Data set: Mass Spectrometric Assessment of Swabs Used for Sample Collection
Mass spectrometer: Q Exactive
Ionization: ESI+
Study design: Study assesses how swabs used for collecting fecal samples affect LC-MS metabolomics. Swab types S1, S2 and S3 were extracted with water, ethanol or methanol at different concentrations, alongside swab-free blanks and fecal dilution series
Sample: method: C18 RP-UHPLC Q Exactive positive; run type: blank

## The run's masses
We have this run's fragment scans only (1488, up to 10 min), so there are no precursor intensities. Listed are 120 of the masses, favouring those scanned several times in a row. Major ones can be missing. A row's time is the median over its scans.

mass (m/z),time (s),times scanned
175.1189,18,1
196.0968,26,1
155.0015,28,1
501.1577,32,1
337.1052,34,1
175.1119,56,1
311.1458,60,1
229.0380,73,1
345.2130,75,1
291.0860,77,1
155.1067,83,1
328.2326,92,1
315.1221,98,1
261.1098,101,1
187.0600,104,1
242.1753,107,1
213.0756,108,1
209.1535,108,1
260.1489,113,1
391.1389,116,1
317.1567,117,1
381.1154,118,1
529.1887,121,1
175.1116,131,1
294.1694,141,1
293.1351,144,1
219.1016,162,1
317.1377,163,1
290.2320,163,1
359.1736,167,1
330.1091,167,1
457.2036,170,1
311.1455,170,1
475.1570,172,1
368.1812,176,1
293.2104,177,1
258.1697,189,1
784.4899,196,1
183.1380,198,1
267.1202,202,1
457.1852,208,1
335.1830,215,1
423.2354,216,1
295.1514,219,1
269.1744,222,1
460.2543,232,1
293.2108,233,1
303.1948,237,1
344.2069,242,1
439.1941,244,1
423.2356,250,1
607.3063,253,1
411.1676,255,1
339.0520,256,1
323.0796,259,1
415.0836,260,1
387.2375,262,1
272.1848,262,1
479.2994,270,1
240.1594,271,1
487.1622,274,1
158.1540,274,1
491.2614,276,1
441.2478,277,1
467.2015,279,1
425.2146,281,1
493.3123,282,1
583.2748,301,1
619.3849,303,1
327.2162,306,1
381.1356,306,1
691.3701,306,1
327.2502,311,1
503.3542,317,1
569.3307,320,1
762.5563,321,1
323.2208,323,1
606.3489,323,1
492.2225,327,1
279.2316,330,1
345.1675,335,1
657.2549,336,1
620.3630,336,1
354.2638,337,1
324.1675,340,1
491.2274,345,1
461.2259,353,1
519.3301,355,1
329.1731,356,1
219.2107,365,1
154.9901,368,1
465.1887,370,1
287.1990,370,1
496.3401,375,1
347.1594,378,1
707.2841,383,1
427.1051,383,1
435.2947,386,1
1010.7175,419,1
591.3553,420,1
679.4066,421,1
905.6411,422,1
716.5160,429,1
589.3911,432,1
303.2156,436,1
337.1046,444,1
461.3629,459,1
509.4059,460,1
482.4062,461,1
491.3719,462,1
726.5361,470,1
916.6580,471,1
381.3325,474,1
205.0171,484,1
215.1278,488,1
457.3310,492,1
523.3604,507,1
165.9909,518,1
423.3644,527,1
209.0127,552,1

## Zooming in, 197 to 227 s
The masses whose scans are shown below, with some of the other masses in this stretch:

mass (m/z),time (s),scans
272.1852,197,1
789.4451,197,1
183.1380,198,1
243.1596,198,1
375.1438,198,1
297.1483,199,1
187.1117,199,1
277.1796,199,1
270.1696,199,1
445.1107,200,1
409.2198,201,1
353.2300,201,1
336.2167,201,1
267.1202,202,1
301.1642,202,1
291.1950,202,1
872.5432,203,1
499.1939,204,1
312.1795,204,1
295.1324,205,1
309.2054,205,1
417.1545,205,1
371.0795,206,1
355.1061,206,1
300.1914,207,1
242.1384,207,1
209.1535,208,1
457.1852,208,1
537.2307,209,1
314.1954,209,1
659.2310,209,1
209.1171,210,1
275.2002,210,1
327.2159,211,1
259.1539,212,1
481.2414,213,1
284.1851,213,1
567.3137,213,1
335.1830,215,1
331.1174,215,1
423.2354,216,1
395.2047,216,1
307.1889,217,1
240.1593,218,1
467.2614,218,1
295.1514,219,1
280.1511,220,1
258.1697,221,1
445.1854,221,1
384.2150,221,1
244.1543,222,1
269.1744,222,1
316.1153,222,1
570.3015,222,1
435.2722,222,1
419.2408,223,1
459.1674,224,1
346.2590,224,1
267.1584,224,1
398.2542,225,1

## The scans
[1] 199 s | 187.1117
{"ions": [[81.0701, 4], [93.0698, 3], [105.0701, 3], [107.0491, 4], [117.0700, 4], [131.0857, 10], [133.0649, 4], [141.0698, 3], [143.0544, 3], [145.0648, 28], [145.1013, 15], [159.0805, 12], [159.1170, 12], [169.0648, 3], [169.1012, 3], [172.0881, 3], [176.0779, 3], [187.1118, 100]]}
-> Composition C13H15O+; not identified further.
Peak assignments:
- 81.0701 C6H9+
- 93.0698 C7H9+ loss of C6H6O
- 105.0701 C8H9+ loss of C5H6O
- 107.0491 C7H7O+ loss of C6H8
- 117.0700 C9H9+ loss of C4H6O
- 131.0857 C10H11+ loss of C3H4O
- 133.0649 C9H9O+ loss of C4H6
- 141.0698 C11H9+ loss of C2H6O
- 145.0648 C10H9O+ loss of C3H6
- 145.1013 C11H13+ loss of C2H2O
- 159.0805 C11H11O+ loss of C2H4
- 159.1170 C12H15+ loss of CO
- 169.1012 C13H13+ loss of H2O
- 187.1118 C13H15O+ (precursor)

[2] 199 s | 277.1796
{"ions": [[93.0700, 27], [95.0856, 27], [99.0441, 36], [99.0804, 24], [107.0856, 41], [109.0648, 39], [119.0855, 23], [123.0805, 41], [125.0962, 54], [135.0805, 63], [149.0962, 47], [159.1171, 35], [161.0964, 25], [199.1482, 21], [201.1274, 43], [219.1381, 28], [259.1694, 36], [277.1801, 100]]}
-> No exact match. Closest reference: 7alpha-Hydroxydehydrocostus lactone, C=C1CCC2(O)C(=C)C(=O)OC2C2C(=C)CCC12 ([M+H]+ 247.1329), shifted by +30.0470 (+C2H6). Ion C17H25O3+, neutral C17H24O3. The formula is firmer than the structure.
Peak assignments:
- 93.0700 C7H9+
- 95.0856 C7H11+
- 99.0441 C5H7O2+
- 99.0804 C6H11O+
- 107.0856 C8H11+
- 109.0648 C7H9O+
- 119.0855 C9H11+
- 135.0805 C9H11O+
- 149.0962 C10H13O+
- 159.1171 C12H15+
- 201.1274 C14H17O+ loss of C3H8O2
- 219.1381 C14H19O2+ loss of C3H6O
- 259.1694 C17H23O2+ loss of H2O
- 277.1801 C17H25O3+ (precursor)

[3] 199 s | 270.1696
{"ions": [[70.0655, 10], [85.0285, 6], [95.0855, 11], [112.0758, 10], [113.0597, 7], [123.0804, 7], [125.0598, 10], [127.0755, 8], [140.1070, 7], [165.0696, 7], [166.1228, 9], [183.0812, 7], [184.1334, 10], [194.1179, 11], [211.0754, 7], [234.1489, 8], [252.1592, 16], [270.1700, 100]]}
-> Composition C14H24NO4+; not identified further.
Peak assignments:
- 70.0655 C4H8N+
- 85.0285 C4H5O2+
- 95.0855 C7H11+
- 112.0758 C6H10NO+
- 113.0597 C6H9O2+
- 125.0598 C7H9O2+
- 127.0755 C7H11O2+
- 140.1070 C8H14NO+
- 166.1228 C10H16NO+
- 184.1334 C10H18NO2+ loss of C4H6O2
- 194.1179 C11H16NO2+ loss of C3H8O2
- 234.1489 C14H20NO2+ loss of 2 H2O
- 252.1592 C14H22NO3+ loss of H2O
- 270.1700 C14H24NO4+ (precursor)

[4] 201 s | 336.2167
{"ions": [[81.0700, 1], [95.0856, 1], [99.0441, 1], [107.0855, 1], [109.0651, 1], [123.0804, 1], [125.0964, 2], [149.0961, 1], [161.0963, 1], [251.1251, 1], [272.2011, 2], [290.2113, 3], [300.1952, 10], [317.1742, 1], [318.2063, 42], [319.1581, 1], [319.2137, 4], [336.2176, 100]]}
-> Ion C19H30NO4+, likely [M+H]+ of C19H29NO4; structure open.
Peak assignments:
- 272.2011 C18H26NO+ loss of CH2O2 + H2O
- 290.2113 C18H28NO2+ loss of CH2O2
- 300.1952 C19H26NO2+ loss of 2 H2O
- 318.2063 C19H28NO3+ loss of H2O
- 336.2176 C19H30NO4+ (precursor)
Ranked candidates for C19H29NO4 [M+H]+:
- 28% Cinnabaramide A, CCCCCCC1C(=O)NC2(C(O)C3C=CCCC3)C(=O)OC12C
- 72% not listed

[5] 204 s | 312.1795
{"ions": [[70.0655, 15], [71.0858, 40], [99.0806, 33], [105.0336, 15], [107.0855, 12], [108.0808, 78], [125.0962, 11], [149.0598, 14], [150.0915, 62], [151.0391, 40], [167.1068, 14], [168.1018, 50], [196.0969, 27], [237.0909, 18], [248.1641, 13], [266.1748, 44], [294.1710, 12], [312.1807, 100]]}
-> Ion formula probably C16H26NO5+.
Peak assignments:
- 70.0655 C4H8N+
- 71.0858 C5H11+
- 99.0806 C6H11O+
- 105.0336 C7H5O+
- 107.0855 C8H11+
- 108.0808 C7H10N+
- 149.0598 C9H9O2+
- 150.0915 C9H12NO+
- 151.0391 C8H7O3+
- 167.1068 C10H15O2+
- 168.1018 C9H14NO2+
- 196.0969 C10H14NO3+
- 248.1641 C15H22NO2+ loss of CH2O2 + H2O
- 266.1748 C15H24NO3+ loss of CH2O2
- 294.1710 C16H24NO4+ loss of H2O
- 312.1807 C16H26NO5+ (precursor)

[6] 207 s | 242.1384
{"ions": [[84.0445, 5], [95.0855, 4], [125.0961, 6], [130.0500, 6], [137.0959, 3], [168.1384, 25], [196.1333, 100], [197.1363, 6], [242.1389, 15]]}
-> Ion C12H20NO4+, likely [M+H]+ of C12H19NO4; structure open. Class: Carboxylic acids and derivatives.
Peak assignments:
- 84.0445 C4H6NO+
- 130.0500 C5H8NO3+
- 168.1384 C10H18NO+ loss of C2H2O3
- 196.1333 C11H18NO2+ loss of CH2O2
- 242.1389 C12H20NO4+ (precursor)

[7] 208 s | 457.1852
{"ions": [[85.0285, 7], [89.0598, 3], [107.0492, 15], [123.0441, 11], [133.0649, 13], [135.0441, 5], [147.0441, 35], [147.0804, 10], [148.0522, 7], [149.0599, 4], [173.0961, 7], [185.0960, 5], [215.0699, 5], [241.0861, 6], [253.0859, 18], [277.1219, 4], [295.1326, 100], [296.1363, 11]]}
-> Composition C25H29O8+; not identified further.
Peak assignments:
- 85.0285 C4H5O2+
- 107.0492 C7H7O+
- 123.0441 C7H7O2+
- 133.0649 C9H9O+
- 135.0441 C8H7O2+
- 147.0441 C9H7O2+
- 147.0804 C10H11O+
- 149.0599 C9H9O2+
- 173.0961 C12H13O+
- 185.0960 C13H13O+
- 215.0699 C13H11O3+
- 241.0861 C15H13O3+
- 253.0859 C16H13O3+
- 277.1219 C19H17O2+
- 295.1326 C19H19O3+

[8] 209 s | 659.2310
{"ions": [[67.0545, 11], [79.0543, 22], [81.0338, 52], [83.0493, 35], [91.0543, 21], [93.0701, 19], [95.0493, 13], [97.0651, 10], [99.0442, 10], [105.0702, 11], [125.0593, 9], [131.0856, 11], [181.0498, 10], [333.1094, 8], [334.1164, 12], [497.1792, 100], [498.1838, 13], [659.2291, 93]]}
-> Ion formula probably C31H40NaO14+.
Peak assignments:
- 67.0545 C5H7+
- 79.0543 C6H7+
- 81.0338 C5H5O+
- 83.0493 C5H7O+
- 91.0543 C7H7+
- 93.0701 C7H9+
- 95.0493 C6H7O+
- 97.0651 C6H9O+
- 99.0442 C5H7O2+
- 105.0702 C8H9+
- 125.0593 C7H9O2+
- 131.0856 C10H11+
- 181.0498 C9H9O4+
- 333.1094 C19H18NaO4+
- 334.1164 C19H19NaO4+•
- 497.1792 C25H30NaO9+
- 659.2291 C31H40NaO14+ (precursor)

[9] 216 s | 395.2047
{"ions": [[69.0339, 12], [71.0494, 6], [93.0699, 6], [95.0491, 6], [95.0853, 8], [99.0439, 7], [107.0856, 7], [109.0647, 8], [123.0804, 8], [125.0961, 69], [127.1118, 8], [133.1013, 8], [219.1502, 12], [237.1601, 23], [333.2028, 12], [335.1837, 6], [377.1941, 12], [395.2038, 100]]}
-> Precursor loses H2O to 377.1941. Fragments with one fitting formula: 133.1013 C10H13+, 127.1118 C8H15O+, 109.0647 C7H9O+, 107.0856 C8H11+, 99.0439 C5H7O2+, 95.0853 C7H11+, 95.0491 C6H7O+, 93.0699 C7H9+, 71.0494 C4H7O+, 69.0339 C4H5O+.

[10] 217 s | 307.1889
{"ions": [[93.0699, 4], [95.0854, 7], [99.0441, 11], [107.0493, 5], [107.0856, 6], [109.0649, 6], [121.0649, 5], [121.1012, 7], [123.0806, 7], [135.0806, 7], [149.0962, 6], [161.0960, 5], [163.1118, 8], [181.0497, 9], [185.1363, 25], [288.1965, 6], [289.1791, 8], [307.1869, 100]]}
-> Precursor loses H2O to 289.1791. Fragments with one fitting formula: 163.1118 C11H15O+, 149.0962 C10H13O+, 135.0806 C9H11O+, 121.1012 C9H13+, 121.0649 C8H9O+, 109.0649 C7H9O+, 107.0856 C8H11+, 107.0493 C7H7O+, 99.0441 C5H7O2+, 95.0854 C7H11+, 93.0699 C7H9+.

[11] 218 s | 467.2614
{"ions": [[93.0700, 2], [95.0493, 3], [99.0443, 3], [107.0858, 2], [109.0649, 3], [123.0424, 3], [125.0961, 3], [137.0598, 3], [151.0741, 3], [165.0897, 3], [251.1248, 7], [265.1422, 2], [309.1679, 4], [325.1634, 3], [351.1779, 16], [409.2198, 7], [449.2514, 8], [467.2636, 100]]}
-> Ion C23H40NaO8+, likely [M+Na]+ of C23H40O8; structure open. This scan alone may not settle the call.
Peak assignments:
- 93.0700 C7H9+
- 95.0493 C6H7O+
- 99.0443 C5H7O2+
- 107.0858 C8H11+
- 109.0649 C7H9O+
- 123.0424 C5H8NaO2+
- 137.0598 C8H9O2+
- 251.1248 C12H20NaO4+
- 265.1422 C13H22NaO4+
- 309.1679 C15H26NaO5+
- 351.1779 C17H28NaO6+
- 409.2198 C20H34NaO7+ loss of C3H6O
- 449.2514 C23H38NaO7+ loss of H2O
- 467.2636 C23H40NaO8+ (precursor)

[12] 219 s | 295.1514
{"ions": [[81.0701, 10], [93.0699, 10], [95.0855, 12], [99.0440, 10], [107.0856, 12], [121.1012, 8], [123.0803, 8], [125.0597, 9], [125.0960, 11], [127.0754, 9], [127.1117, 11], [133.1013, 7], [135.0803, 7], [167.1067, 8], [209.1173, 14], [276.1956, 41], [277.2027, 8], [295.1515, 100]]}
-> Ion formula probably C14H24NaO5+. This spectrum alone may not be enough to confirm it.
Peak assignments:
- 81.0701 C6H9+
- 93.0699 C7H9+
- 95.0855 C7H11+
- 99.0440 C5H7O2+
- 107.0856 C8H11+
- 121.1012 C9H13+
- 125.0597 C7H9O2+
- 127.0754 C7H11O2+
- 127.1117 C8H15O+
- 133.1013 C10H13+
- 135.0803 C9H11O+
- 167.1067 C10H15O2+
- 209.1173 C12H17O3+
- 295.1515 C14H24NaO5+ (precursor)

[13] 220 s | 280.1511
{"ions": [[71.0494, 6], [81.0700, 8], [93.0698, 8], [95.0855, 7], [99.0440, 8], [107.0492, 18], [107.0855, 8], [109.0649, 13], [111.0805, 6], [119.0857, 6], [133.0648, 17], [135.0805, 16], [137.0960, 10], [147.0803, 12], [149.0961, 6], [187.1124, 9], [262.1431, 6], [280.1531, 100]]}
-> Ion formula probably C13H23NNaO4+. Another ion of the same compound would help confirm this.
Peak assignments:
- 71.0494 C4H7O+
- 81.0700 C6H9+
- 93.0698 C7H9+
- 95.0855 C7H11+
- 99.0440 C5H7O2+
- 107.0492 C7H7O+
- 107.0855 C8H11+
- 109.0649 C7H9O+
- 111.0805 C7H11O+
- 119.0857 C9H11+
- 133.0648 C9H9O+
- 135.0805 C9H11O+
- 137.0960 C9H13O+
- 147.0803 C10H11O+
- 149.0961 C10H13O+
- 187.1124 C13H15O+
- 280.1531 C13H23NNaO4+ (precursor)

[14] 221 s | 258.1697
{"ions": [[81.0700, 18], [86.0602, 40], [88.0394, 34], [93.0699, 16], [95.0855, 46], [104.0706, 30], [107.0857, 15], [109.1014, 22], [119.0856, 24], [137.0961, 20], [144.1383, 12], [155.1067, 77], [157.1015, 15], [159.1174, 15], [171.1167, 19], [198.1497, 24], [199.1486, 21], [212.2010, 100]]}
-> Ion C13H24NO4+, likely [M+H]+ of C13H23NO4; structure open.
Peak assignments:
- 81.0700 C6H9+
- 86.0602 C4H8NO+
- 88.0394 C3H6NO2+
- 93.0699 C7H9+
- 95.0855 C7H11+
- 104.0706 C4H10NO2+
- 107.0857 C8H11+
- 109.1014 C8H13+
- 119.0856 C9H11+
- 137.0961 C9H13O+
- 144.1383 C8H18NO+
- 155.1067 C9H15O2+
- 157.1015 C12H13+
- 159.1174 C12H15+
- 198.1497 C11H20NO2+ loss of C2H4O2

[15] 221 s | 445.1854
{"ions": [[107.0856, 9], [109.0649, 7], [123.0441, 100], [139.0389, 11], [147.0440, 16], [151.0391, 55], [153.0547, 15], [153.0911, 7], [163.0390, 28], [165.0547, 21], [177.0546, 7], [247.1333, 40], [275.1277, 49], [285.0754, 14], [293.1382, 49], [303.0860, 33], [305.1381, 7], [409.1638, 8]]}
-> Ion C24H29O8+, likely [M+H]+ of C24H28O8; structure open. Class: Flavonoids.
Peak assignments:
- 107.0856 C8H11+
- 109.0649 C7H9O+
- 123.0441 C7H7O2+
- 139.0389 C7H7O3+
- 147.0440 C9H7O2+
- 151.0391 C8H7O3+
- 153.0547 C8H9O3+
- 153.0911 C9H13O2+
- 163.0390 C9H7O3+
- 165.0547 C9H9O3+
- 177.0546 C10H9O3+
- 247.1333 C15H19O3+
- 275.1277 C16H19O4+
- 285.0754 C16H13O5+
- 293.1382 C16H21O5+
- 303.0860 C16H15O6+
- 305.1381 C17H21O5+
- 409.1638 C24H25O6+ loss of 2 H2O

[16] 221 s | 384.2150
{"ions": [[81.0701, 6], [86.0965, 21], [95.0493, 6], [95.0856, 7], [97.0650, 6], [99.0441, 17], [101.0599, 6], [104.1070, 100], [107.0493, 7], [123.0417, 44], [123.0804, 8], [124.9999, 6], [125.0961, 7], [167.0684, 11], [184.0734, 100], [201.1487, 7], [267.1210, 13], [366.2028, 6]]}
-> Tentatively the lipid LPC 8:0 (C16H34NO7P, [M+H]+).
Peak assignments:
- 81.0701 C6H9+
- 86.0965 C5H12N+
- 95.0493 C6H7O+
- 95.0856 C7H11+
- 97.0650 C6H9O+
- 99.0441 C5H7O2+
- 101.0599 C5H9O2+
- 104.1070 C5H14NO+
- 107.0493 C7H7O+
- 124.9999 C2H6O4P+
- 184.0734 C5H15NO4P+
- 201.1487 C11H21O3+
- 366.2028 C16H33NO6P+ loss of H2O

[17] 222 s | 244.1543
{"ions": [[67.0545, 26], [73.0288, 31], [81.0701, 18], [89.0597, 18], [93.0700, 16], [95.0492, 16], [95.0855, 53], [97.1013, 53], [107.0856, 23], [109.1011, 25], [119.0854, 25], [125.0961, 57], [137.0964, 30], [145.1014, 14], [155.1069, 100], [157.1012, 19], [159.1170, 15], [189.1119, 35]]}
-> Ion C12H22NO4+, likely [M+NH4]+ of C12H18O4; structure open.
Peak assignments:
- 67.0545 C5H7+
- 73.0288 C3H5O2+
- 81.0701 C6H9+
- 89.0597 C4H9O2+
- 93.0700 C7H9+
- 95.0492 C6H7O+
- 95.0855 C7H11+
- 97.1013 C7H13+
- 107.0856 C8H11+
- 109.1011 C8H13+
- 119.0854 C9H11+
- 137.0964 C9H13O+
- 145.1014 C11H13+
- 155.1069 C9H15O2+ loss of C3H7NO2
- 189.1119 C9H17O4+ loss of C3H5N

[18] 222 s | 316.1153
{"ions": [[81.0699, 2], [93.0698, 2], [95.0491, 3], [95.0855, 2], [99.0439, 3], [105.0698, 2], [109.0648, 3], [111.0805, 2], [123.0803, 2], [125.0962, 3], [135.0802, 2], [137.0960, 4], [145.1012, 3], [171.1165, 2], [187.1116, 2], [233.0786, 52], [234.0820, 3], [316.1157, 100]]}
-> Fragments with one fitting formula: 137.0960 C9H13O+, 109.0648 C7H9O+, 99.0439 C5H7O2+, 95.0491 C6H7O+. Tentative formulas, best first: C10H23NO8P+, score 0.36.

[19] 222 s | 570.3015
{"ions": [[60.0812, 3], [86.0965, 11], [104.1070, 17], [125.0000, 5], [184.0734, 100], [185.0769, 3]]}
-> Fragments with one fitting formula: 104.1070 C5H14NO+, 86.0965 C5H12N+. Commonly read as 104.1070 (choline), though other structures fit.

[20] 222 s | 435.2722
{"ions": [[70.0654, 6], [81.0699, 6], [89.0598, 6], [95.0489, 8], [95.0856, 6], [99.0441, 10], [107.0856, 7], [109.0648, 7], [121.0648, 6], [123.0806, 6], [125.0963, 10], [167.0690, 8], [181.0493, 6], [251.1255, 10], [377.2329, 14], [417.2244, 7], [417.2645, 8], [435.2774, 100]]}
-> Fragments with one fitting formula: 121.0648 C8H9O+, 109.0648 C7H9O+, 107.0856 C8H11+, 99.0441 C5H7O2+, 95.0856 C7H11+, 95.0489 C6H7O+, 89.0598 C4H9O2+, 81.0699 C6H9+, 70.0654 C4H8N+. Commonly read as 89.0598 (polyethylene glycol unit), 70.0654 (proline immonium), though other structures fit.

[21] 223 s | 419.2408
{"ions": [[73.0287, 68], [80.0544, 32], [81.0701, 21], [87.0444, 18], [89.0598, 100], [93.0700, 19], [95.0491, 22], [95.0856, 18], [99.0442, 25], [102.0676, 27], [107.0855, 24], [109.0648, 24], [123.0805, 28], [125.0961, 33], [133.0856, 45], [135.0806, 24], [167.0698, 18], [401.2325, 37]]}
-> Tentative formulas, best first: C24H35O6+, score 0.71; C22H36NaO6+, score 0.10. Assuming C24H35O6+: fragment formulas: 401.2325 C24H33O5+, 167.0698 C9H11O3+, 135.0806 C9H11O+, 109.0648 C7H9O+, 107.0855 C8H11+, 99.0442 C5H7O2+, 95.0856 C7H11+, 95.0491 C6H7O+, 93.0700 C7H9+, 87.0444 C4H7O2+, 81.0701 C6H9+, 73.0287 C3H5O2+.

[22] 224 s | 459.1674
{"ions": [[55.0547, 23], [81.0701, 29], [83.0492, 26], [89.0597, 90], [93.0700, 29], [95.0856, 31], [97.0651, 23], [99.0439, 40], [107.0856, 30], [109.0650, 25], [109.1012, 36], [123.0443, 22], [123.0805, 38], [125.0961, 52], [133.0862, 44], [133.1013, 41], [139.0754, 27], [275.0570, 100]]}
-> Fragments with one fitting formula: 133.1013 C10H13+, 133.0862 C6H13O3+, 123.0443 C7H7O2+, 109.1012 C8H13+, 109.0650 C7H9O+, 107.0856 C8H11+, 99.0439 C5H7O2+, 97.0651 C6H9O+, 95.0856 C7H11+, 93.0700 C7H9+, 89.0597 C4H9O2+, 83.0492 C5H7O+, 81.0701 C6H9+, 55.0547 C4H7+. Commonly read as 133.0862 (polyethylene glycol unit), 89.0597 (polyethylene glycol unit), though other structures fit.

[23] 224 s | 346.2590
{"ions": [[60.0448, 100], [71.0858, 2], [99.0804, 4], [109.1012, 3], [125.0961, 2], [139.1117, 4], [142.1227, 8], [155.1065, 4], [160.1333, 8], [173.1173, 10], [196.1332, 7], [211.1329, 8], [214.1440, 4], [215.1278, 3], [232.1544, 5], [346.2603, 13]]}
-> Tentative formulas, best first: C18H36NO5+, score 0.90. Top candidate: [M+H]+ of C18H35NO5. Assuming C18H36NO5+: assigned product ions: 232.1544 C11H22NO4+, 173.1173 C9H17O3+, 160.1333 C8H18NO2+, 155.1065 C9H15O2+, 142.1227 C8H16NO+, 139.1117 C9H15O+, 99.0804 C6H11O+, 60.0448 C2H6NO+.

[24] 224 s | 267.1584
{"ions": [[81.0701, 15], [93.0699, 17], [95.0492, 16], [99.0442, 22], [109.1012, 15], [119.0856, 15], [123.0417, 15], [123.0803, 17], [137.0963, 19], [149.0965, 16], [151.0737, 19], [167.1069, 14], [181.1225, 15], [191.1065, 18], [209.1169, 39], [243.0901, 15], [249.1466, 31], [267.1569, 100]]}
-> Fragments with one fitting formula: 149.0965 C10H13O+, 137.0963 C9H13O+, 119.0856 C9H11+, 109.1012 C8H13+, 99.0442 C5H7O2+, 95.0492 C6H7O+, 93.0699 C7H9+, 81.0701 C6H9+.

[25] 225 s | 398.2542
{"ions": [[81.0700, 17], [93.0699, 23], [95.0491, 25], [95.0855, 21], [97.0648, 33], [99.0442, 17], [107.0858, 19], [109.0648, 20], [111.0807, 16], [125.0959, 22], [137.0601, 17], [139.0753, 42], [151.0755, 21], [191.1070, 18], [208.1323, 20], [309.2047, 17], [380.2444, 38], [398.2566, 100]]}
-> Precursor loses H2O to 380.2444. Tentative formulas, best first: C21H36NO6+, score 0.84. Top candidate: [M+H]+ of C21H35NO6. Assuming C21H36NO6+: peaks explained: 380.2444 C21H34NO5+, 208.1323 C12H18NO2+, 191.1070 C12H15O2+, 151.0755 C9H11O2+, 139.0753 C8H11O2+, 137.0601 C8H9O2+, 111.0807 C7H11O+, 109.0648 C7H9O+, 107.0858 C8H11+, 99.0442 C5H7O2+, 97.0648 C6H9O+, 95.0855 C7H11+, 95.0491 C6H7O+, 93.0699 C7H9+, 81.0700 C6H9+.

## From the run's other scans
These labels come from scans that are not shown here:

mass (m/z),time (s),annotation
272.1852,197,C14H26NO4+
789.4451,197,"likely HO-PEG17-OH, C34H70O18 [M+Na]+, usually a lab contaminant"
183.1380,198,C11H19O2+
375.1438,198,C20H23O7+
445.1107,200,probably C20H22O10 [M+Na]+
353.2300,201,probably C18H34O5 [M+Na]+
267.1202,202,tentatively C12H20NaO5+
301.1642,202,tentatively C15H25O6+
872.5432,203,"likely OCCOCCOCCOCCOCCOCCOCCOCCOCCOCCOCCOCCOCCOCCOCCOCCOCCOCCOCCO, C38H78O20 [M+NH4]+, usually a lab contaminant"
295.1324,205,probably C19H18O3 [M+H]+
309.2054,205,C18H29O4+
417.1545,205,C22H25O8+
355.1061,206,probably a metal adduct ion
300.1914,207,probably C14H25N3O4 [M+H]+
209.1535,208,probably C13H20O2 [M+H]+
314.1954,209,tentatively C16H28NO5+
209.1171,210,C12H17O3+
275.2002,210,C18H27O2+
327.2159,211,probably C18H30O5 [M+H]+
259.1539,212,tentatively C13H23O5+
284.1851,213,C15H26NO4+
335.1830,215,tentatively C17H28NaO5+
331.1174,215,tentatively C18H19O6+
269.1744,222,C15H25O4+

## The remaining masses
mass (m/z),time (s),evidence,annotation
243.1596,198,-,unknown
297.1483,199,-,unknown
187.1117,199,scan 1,C13H15O+
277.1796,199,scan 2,probably C17H24O3 [M+H]+
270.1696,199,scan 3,C14H24NO4+
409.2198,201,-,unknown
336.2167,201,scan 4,probably C19H29NO4 [M+H]+
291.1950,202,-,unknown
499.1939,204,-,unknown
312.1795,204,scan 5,tentatively C16H26NO5+
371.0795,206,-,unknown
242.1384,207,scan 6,probably C12H19NO4 [M+H]+
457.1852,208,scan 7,C25H29O8+
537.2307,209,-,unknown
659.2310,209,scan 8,tentatively C31H40NaO14+
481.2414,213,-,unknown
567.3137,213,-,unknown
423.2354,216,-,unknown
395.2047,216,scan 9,unknown
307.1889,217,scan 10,unknown
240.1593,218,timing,probably [M+H-H2O]+ of the molecule that gives 258.1697 (C13H23NO4)
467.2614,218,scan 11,probably C23H40O8 [M+Na]+
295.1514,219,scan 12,tentatively C14H24NaO5+
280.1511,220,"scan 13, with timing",probably [M+Na]+ of the molecule that gives 258.1697 (C13H23NO4)
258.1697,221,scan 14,probably C13H23NO4 [M+H]+
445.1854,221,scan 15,probably C24H28O8 [M+H]+
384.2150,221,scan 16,"tentatively LPC 8:0, C16H34NO7P [M+H]+"
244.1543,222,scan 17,probably C12H18O4 [M+NH4]+
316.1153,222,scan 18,unknown
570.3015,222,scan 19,unknown
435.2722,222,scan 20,unknown
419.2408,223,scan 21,unknown
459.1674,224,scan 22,unknown
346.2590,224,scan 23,unknown
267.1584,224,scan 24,unknown
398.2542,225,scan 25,unknown

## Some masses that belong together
- At 221 s, 3 masses probably come from one molecule, C13H23NO4: 258.1697 [M+H]+, 280.1511 [M+Na]+ and 240.1593 [M+H-H2O]+.